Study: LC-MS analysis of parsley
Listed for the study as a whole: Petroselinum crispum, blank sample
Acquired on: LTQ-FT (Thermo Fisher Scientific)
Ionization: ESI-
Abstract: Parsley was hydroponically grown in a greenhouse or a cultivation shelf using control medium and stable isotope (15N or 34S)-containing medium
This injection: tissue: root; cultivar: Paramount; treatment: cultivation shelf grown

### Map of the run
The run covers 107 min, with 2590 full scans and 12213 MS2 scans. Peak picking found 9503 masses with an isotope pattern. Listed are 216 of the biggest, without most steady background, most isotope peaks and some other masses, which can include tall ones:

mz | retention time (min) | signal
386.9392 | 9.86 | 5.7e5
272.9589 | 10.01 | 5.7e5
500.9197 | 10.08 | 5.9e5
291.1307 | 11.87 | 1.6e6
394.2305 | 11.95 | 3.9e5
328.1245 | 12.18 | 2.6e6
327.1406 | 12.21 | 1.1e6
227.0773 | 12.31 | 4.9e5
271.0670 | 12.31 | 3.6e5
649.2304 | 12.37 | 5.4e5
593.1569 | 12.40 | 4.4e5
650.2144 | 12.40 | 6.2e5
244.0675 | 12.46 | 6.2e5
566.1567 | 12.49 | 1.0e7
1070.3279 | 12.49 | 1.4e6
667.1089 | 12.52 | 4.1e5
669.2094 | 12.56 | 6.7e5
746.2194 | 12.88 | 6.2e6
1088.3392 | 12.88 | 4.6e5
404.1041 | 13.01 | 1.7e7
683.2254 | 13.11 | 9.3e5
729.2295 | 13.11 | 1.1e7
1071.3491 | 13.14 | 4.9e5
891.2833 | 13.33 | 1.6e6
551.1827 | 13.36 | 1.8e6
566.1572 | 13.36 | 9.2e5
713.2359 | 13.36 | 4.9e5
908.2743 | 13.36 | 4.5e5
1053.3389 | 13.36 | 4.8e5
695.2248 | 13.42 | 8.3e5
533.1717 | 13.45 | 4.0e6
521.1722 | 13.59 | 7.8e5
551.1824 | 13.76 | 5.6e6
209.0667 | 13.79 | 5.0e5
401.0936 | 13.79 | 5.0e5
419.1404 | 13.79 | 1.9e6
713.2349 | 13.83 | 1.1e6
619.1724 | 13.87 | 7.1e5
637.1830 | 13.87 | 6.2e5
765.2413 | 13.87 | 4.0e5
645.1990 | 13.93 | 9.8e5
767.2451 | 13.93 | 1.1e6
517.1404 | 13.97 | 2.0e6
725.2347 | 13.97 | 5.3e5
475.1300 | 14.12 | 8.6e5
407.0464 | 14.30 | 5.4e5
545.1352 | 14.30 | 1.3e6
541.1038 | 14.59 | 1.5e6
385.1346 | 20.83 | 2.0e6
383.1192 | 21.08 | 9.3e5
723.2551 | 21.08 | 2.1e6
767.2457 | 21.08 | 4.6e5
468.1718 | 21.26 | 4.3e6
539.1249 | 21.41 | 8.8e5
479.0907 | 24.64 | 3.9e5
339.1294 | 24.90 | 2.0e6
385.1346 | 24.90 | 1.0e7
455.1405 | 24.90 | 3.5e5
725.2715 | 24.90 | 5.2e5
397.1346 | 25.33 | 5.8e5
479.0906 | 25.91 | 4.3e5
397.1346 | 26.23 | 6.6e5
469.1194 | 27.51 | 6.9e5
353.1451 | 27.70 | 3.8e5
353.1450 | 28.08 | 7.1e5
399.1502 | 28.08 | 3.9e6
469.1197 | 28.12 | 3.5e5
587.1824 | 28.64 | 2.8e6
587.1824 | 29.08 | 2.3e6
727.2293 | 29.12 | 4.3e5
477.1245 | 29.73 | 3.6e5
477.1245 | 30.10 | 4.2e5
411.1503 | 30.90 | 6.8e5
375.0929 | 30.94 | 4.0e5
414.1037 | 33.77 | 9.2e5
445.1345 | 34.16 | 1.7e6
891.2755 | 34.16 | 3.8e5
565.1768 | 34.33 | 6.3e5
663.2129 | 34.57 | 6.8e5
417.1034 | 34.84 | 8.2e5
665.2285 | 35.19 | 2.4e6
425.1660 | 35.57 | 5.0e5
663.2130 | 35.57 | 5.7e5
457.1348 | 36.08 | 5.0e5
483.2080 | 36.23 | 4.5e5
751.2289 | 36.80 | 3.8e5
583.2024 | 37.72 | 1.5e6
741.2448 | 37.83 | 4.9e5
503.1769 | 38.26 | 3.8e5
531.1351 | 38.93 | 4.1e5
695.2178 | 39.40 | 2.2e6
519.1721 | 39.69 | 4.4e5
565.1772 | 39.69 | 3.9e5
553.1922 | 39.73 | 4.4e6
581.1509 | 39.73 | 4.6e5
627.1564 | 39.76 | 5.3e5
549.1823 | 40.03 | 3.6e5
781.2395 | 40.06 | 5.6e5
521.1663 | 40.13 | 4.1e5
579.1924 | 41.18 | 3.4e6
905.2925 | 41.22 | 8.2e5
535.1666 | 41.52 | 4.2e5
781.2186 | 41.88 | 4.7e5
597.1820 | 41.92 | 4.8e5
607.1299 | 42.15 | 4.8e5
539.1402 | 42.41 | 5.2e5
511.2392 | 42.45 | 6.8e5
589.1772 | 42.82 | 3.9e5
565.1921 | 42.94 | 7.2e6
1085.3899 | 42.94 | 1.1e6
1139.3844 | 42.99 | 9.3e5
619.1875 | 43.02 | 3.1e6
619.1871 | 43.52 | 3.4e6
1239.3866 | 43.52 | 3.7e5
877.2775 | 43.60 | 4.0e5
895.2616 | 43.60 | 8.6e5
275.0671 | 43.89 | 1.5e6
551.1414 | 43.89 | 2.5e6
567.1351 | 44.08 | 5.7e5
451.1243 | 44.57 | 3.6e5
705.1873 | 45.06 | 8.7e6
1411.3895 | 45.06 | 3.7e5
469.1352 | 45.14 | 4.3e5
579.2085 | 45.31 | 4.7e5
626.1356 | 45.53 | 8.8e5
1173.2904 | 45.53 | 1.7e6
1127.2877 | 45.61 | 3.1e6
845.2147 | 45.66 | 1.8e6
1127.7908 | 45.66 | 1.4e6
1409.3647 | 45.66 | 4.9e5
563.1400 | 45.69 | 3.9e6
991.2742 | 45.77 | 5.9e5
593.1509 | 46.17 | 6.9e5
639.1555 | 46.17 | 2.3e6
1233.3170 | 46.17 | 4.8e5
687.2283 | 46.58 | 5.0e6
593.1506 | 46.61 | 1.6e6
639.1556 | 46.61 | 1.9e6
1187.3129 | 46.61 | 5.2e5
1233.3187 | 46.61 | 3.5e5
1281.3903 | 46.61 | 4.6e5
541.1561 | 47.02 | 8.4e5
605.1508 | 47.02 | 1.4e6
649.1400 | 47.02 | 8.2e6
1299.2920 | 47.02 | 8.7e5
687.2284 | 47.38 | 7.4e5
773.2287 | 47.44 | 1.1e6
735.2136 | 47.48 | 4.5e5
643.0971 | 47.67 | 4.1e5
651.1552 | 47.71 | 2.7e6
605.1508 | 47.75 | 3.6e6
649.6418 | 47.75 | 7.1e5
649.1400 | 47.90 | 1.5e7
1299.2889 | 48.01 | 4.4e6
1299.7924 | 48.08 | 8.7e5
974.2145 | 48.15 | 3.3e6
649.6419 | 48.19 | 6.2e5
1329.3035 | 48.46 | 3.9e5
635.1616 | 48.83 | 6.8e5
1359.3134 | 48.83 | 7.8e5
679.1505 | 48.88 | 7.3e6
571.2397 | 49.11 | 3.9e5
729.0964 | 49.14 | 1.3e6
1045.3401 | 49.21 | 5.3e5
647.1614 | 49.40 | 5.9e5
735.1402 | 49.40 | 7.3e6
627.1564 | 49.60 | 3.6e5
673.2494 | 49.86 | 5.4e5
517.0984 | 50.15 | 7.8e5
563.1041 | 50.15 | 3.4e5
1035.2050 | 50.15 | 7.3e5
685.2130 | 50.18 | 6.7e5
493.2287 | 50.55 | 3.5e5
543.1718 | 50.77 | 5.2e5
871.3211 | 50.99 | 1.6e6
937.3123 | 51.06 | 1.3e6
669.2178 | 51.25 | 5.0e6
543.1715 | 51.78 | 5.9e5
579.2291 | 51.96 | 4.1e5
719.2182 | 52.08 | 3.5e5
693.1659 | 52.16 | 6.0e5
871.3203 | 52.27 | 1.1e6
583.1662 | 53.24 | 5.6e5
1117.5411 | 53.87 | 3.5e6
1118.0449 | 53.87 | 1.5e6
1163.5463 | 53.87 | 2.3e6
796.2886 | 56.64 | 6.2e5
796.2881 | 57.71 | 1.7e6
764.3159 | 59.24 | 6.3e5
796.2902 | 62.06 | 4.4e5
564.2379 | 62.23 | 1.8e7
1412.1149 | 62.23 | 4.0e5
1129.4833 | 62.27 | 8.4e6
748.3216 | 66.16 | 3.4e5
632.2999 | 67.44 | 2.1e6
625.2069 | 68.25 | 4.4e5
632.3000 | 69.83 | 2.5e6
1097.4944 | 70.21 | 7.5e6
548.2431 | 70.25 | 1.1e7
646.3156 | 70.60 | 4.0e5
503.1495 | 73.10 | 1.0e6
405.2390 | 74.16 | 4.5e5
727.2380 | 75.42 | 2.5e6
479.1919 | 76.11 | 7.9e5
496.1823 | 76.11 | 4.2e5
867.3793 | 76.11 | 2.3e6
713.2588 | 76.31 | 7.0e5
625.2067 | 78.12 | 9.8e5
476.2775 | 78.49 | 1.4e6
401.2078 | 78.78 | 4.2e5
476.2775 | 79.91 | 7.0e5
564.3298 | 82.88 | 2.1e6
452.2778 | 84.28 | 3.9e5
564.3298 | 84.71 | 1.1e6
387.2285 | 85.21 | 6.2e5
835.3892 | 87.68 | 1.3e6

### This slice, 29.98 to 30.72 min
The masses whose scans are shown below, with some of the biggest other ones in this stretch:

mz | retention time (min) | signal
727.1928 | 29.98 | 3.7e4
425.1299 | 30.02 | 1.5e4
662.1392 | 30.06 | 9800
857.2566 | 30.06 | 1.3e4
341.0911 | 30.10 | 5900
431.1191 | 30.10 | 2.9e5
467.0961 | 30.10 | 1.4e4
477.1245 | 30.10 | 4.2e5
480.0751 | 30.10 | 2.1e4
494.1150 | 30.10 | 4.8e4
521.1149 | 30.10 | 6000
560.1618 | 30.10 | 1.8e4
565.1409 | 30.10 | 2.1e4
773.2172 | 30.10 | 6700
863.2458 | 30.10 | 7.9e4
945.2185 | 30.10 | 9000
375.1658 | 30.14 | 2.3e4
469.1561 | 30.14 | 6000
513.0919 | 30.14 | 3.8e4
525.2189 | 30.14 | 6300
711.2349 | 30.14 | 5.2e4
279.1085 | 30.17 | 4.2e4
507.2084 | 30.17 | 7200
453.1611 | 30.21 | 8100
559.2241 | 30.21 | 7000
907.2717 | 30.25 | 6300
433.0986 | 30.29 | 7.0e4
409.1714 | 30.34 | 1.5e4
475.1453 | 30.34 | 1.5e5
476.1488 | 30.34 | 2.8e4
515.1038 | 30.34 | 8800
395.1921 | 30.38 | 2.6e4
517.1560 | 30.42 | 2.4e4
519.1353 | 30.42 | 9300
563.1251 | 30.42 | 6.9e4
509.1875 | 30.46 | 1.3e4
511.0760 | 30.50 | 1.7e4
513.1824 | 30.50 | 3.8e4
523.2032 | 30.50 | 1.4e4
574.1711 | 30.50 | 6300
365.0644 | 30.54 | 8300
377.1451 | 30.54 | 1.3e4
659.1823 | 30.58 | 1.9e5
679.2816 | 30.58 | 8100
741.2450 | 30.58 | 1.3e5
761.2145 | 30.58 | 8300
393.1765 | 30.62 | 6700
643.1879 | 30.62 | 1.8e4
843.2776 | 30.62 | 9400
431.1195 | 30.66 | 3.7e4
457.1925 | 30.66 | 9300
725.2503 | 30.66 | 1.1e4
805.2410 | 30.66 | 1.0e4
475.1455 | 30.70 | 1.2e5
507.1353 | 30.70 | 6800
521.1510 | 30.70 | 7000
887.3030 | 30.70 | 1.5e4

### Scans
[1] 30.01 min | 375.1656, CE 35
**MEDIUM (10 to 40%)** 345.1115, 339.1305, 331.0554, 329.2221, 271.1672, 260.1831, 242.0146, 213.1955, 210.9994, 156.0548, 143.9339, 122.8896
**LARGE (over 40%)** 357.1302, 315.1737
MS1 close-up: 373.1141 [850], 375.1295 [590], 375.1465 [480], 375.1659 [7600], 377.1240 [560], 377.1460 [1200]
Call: Ion formula probably C17H27O9-. This scan alone may not settle the call. Some main peaks are unassigned, so the spectrum may be mixed.

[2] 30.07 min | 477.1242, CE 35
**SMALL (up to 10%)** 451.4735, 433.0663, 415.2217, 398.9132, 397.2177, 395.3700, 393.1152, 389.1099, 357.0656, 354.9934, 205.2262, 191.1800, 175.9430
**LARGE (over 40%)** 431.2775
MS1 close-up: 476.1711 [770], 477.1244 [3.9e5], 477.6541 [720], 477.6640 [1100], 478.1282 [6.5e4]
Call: Ion formula probably C19H25O14-. Another ion of the same compound would help confirm this. Some main peaks are unassigned, so the spectrum may be mixed.

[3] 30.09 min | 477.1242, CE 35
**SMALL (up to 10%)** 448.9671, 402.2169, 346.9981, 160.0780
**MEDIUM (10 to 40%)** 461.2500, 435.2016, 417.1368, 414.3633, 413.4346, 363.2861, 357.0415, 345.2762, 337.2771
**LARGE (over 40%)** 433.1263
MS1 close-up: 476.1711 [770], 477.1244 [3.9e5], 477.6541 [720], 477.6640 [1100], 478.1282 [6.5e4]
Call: Ion formula probably C19H25O14-. Another ion of the same compound would help confirm this. Some main peaks are unassigned, so the spectrum may be mixed.

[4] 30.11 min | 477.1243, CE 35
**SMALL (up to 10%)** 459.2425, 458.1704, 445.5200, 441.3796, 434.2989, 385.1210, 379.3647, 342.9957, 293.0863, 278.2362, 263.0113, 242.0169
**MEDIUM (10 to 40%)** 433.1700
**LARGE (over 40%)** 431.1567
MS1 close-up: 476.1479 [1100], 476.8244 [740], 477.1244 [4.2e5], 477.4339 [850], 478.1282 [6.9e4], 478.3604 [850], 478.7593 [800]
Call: Ion formula probably C19H25O14-. Another ion of the same compound would help confirm this. Some main peaks are unassigned, so the spectrum may be mixed.

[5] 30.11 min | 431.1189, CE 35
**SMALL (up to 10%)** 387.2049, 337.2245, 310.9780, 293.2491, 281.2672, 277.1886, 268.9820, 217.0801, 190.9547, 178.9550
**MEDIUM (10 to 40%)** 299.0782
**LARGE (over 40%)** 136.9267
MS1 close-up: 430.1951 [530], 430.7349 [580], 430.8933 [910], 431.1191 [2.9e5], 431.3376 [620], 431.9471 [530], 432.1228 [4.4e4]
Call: Elutes with scan 2, and together they fit one molecule, C18H24O12, as [M+HCOO]- there and [M-H]- here. The ion is then C18H23O12-.

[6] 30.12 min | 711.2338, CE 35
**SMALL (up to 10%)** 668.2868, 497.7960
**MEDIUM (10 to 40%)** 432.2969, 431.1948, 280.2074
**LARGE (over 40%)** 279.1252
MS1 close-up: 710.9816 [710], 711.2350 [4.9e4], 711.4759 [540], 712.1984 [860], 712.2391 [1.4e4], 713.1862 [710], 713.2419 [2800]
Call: Ranked ion formulas (unconfirmed): C23H44N4O19P- 0.83. If C23H44N4O19P-: peaks explained: 432.2969 C22H42NO7-, 280.2074 C20H26N-, 279.1252 C16H15N4O-.

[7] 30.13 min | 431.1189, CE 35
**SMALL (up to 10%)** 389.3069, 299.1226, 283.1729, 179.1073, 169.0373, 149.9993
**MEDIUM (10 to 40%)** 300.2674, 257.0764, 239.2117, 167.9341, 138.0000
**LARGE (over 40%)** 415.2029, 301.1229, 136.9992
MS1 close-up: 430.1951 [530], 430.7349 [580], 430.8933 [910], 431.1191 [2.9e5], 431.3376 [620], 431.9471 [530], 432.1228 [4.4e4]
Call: Comes out with scan 2, and together they fit one molecule, C18H24O12, as [M+HCOO]- there and [M-H]- here. The ion is then C18H23O12-.

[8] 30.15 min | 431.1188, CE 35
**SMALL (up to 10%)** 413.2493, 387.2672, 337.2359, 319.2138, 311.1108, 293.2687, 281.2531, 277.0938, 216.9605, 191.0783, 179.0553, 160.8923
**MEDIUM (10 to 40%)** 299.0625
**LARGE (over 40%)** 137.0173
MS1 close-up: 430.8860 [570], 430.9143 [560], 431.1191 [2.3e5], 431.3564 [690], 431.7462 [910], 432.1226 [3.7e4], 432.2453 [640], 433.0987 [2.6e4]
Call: Elutes with scan 2, and the two masses fit one molecule, C18H24O12, as [M+HCOO]- there and [M-H]- here. So this ion is probably C18H23O12-.

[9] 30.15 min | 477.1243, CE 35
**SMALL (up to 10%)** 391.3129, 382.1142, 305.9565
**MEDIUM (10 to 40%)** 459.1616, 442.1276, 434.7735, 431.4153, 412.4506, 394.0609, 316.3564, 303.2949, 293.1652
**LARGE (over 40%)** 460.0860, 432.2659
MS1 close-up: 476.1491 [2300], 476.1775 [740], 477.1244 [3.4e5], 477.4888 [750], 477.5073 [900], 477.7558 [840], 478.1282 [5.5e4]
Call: Ion formula probably C19H25O14-. Another ion of the same compound would help confirm this. Some main peaks are unassigned, so the spectrum may be mixed.

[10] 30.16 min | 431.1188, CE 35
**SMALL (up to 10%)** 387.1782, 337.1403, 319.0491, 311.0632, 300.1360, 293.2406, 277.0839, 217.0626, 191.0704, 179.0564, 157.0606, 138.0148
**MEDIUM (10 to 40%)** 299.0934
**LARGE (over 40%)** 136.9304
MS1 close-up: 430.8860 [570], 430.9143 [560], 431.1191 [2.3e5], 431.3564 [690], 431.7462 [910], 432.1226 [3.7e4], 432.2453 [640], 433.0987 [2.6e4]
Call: Appears at about the same time as scan 2, and together they fit one molecule, C18H24O12, as [M+HCOO]- there and [M-H]- here. So this ion is probably C18H23O12-.

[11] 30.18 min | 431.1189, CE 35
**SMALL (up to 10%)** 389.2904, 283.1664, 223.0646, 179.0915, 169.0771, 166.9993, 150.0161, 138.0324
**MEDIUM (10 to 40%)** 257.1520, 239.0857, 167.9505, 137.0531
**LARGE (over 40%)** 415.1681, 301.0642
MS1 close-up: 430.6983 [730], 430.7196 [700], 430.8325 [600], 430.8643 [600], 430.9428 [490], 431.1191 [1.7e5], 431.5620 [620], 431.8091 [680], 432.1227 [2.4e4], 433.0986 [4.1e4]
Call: Elutes with scan 2, and together they fit one molecule, C18H24O12, as [M+HCOO]- there and [M-H]- here. That would make the ion C18H23O12-.

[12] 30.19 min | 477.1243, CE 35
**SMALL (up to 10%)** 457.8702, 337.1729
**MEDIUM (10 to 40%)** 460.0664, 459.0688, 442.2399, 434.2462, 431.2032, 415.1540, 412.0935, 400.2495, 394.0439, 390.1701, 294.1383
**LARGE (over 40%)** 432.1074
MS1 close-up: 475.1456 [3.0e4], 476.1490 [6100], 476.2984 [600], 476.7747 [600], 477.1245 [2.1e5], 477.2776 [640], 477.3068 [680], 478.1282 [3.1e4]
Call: Ion formula probably C19H25O14-. Another ion of the same compound would help confirm this. Some main peaks are unassigned, so the spectrum may be mixed.

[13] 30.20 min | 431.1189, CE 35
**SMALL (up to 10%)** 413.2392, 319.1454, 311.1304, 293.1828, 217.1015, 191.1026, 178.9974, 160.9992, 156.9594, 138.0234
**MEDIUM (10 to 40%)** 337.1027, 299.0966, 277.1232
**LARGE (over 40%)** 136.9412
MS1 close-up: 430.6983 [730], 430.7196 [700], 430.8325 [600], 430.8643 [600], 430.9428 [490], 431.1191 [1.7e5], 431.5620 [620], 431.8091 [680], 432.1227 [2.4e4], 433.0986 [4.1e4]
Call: Elutes with scan 2, and the two masses fit one molecule, C18H24O12, as [M+HCOO]- there and [M-H]- here. That would make the ion C18H23O12-.

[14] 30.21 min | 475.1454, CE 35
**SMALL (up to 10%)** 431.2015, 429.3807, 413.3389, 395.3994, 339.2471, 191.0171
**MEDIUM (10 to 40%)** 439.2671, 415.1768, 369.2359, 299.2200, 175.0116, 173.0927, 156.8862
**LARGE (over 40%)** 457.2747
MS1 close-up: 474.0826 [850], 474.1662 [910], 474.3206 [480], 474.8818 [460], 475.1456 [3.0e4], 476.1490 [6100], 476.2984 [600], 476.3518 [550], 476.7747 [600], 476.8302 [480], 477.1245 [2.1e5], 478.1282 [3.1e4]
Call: Composition C20H27O13-; not identified further. This scan alone may not settle the call. Some main peaks are unassigned, so the spectrum may be mixed.

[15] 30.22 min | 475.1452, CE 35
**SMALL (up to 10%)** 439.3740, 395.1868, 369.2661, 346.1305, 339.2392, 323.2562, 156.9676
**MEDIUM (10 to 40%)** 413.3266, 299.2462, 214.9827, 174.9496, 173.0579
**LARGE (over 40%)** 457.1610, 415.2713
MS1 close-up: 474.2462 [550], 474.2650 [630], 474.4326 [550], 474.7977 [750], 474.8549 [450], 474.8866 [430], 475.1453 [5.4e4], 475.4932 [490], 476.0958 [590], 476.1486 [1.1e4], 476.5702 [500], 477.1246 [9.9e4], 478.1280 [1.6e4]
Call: Composition C20H27O13-; not identified further. This scan alone may not settle the call. Some main peaks are unassigned, so the spectrum may be mixed.

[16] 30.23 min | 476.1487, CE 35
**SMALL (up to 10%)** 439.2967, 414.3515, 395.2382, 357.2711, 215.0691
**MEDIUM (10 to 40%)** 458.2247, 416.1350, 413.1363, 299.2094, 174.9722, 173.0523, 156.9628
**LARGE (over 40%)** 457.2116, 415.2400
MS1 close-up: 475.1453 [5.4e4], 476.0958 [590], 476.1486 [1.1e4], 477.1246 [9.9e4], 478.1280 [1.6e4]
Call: Ion formula probably C20H27O13-. What was isolated is the M+1 isotope of that ion.

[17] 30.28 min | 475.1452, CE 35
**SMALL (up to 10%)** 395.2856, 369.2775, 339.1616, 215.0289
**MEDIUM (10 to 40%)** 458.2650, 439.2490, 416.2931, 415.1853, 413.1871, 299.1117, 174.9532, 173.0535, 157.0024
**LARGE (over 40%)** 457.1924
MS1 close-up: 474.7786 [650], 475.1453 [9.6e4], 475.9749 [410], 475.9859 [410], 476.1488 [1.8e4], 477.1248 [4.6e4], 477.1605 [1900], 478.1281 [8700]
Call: Composition C20H27O13-; not identified further. This scan alone may not settle the call. Some main peaks are unassigned, so the spectrum may be mixed.

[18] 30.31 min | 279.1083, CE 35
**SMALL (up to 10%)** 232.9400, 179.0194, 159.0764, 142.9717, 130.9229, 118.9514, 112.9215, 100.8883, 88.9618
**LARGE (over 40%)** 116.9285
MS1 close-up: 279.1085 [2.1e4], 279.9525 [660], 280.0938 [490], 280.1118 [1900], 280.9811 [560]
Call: Composition C11H19O8-; not identified further. This scan alone may not settle the call. Some main peaks are unassigned, so the spectrum may be mixed.

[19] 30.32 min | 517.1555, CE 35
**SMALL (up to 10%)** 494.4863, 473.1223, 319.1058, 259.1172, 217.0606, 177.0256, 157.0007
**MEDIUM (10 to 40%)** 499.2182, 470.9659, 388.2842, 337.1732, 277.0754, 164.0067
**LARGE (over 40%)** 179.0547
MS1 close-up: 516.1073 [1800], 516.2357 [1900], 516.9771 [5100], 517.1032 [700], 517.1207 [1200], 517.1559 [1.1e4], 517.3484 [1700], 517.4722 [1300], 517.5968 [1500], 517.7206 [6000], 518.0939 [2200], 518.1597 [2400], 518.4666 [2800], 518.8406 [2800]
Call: Ion formula probably C22H29O14-. This scan alone may not settle the call. The spectrum may be mixed.

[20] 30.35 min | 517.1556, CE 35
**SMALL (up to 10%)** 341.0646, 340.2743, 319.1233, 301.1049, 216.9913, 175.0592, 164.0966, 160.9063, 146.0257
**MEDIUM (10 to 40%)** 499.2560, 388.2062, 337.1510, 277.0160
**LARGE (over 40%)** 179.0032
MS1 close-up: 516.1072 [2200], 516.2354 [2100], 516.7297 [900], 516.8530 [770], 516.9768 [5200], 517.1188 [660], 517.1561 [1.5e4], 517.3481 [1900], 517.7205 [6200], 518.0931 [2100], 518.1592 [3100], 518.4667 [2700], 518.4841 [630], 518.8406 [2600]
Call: Ion formula probably C22H29O14-. This scan alone may not settle the call. The spectrum may be mixed.

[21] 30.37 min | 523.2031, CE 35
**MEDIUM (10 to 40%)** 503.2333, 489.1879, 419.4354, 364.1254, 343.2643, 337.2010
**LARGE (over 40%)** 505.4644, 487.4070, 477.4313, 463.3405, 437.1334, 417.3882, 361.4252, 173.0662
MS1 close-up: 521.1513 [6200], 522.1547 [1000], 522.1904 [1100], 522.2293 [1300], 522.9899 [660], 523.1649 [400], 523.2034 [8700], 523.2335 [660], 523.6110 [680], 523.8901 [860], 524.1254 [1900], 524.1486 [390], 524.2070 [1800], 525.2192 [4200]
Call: Ion formula probably C22H35O14-. This scan alone may not settle the call. Some main peaks are unassigned, so the spectrum may be mixed.

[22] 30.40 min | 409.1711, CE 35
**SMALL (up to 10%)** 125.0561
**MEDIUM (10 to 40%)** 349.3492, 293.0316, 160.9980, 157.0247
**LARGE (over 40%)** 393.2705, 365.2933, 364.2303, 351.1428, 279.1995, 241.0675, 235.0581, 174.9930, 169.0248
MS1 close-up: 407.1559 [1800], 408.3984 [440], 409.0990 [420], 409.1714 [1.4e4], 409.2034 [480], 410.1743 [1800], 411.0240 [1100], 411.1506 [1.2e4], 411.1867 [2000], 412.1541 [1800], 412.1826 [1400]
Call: Ion formula probably C17H29O11-. This scan alone may not settle the call. Some main peaks are unassigned, so the spectrum may be mixed.

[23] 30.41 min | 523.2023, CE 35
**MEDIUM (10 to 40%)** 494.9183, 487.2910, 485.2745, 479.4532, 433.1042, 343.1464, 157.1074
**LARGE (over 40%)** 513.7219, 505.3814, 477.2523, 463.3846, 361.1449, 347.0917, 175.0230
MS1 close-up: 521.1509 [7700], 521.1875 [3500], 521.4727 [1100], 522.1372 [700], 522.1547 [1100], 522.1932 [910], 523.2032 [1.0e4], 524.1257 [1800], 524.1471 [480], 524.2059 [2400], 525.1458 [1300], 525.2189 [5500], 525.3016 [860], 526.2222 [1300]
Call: Ion formula probably C22H35O14-. Some main peaks are unassigned, so the spectrum may be mixed.

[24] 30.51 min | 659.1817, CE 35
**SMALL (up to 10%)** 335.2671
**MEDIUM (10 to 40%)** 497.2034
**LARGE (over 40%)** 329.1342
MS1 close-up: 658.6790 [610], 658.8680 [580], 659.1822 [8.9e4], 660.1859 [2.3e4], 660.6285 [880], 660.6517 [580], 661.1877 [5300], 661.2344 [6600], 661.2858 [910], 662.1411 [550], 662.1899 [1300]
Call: Ion formula probably C28H35O18-. Confidence 0.53.
Fragment ions: 329.1342 C26H17- | 497.2034 C24H33O11-

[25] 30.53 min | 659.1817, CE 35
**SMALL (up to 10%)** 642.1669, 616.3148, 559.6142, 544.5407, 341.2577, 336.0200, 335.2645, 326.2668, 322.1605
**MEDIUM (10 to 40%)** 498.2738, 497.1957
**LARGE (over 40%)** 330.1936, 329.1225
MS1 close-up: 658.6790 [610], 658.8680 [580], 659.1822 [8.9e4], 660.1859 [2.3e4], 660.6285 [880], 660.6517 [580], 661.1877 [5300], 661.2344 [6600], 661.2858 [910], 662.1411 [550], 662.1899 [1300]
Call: Ion formula probably C28H35O18-. This scan alone may not settle the call. Some main peaks are unassigned, so the spectrum may be mixed.

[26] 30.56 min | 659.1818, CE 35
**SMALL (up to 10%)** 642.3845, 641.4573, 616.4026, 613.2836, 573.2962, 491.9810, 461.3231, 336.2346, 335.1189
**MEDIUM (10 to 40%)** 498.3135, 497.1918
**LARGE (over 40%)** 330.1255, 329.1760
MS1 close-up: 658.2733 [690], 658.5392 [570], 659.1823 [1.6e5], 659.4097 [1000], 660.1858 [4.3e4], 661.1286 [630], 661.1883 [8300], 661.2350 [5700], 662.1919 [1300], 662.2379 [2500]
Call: Ion formula probably C28H35O18-. This scan alone may not settle the call. Confidence 0.85.
Fragment ions: 329.1760 C20H25O4- | 330.1255 C22H18O3-•

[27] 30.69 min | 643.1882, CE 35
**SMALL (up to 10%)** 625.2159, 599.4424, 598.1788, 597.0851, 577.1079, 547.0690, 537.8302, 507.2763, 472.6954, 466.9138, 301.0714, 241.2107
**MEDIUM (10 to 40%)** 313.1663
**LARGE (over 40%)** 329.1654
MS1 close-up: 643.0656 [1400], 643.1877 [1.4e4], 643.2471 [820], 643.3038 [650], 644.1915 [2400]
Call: Ranked ion formulas (unconfirmed): C41H27N2O6- 0.16.

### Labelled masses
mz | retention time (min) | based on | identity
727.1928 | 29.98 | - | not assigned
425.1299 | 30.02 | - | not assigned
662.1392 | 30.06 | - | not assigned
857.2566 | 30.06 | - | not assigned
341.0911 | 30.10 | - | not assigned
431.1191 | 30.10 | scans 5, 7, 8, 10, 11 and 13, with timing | probably [M-H]- of the molecule that gives 477.1245 (tentatively C18H24O12)
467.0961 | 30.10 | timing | probably [M+Cl]- of the molecule that gives 477.1245 (tentatively C18H24O12)
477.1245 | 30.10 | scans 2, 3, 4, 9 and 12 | tentatively C19H25O14- (the spectrum may be mixed), which with 431.1191, 467.0961, 494.1150 and 863.2458 fits [M+HCOO]- of C18H24O12
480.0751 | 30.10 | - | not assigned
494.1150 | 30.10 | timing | probably [M+NO3]- of the molecule that gives 477.1245 (tentatively C18H24O12)
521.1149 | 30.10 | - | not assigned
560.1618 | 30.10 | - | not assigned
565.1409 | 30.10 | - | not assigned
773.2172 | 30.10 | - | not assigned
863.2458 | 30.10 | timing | probably [2M-H]- of the molecule that gives 477.1245 (tentatively C18H24O12)
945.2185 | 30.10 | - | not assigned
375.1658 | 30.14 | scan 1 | tentatively C17H27O9- (the spectrum may be mixed)
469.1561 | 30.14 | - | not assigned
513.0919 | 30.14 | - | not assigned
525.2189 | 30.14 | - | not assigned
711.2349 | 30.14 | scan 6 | not assigned
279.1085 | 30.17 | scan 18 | probably C11H19O8- (the spectrum may be mixed)
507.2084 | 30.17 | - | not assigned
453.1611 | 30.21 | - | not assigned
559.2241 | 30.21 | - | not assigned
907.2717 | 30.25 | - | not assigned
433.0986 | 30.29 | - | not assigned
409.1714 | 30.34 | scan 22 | tentatively C17H29O11- (the spectrum may be mixed)
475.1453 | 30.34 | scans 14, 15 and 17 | probably C20H27O13- (the spectrum may be mixed)
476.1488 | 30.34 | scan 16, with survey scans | probably an isotope peak of 475.1453
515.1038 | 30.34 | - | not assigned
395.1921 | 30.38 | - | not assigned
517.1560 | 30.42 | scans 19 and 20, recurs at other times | tentatively C22H29O14- (the spectrum may be mixed) (perhaps background, or a peak's tail)
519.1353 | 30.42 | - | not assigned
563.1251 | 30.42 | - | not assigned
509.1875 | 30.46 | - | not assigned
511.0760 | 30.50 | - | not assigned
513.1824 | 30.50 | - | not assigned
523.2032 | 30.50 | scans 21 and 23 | tentatively C22H35O14- (the spectrum may be mixed)
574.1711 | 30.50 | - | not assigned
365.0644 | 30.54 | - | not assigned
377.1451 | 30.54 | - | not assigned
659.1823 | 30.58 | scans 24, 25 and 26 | tentatively C28H35O18-
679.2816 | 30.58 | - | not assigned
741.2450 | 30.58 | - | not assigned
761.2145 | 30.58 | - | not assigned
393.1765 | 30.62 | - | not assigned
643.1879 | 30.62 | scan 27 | not assigned
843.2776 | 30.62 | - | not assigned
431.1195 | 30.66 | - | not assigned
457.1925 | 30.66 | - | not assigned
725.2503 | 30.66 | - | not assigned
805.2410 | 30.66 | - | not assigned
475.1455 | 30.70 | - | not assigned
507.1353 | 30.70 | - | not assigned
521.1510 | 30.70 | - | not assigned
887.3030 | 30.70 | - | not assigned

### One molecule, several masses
- At 30.10 min, 5 masses probably come from one molecule, C18H24O12: 477.1245 [M+HCOO]-, 431.1191 [M-H]-, 467.0961 [M+Cl]-, 494.1150 [M+NO3]- and 863.2458 [2M-H]-.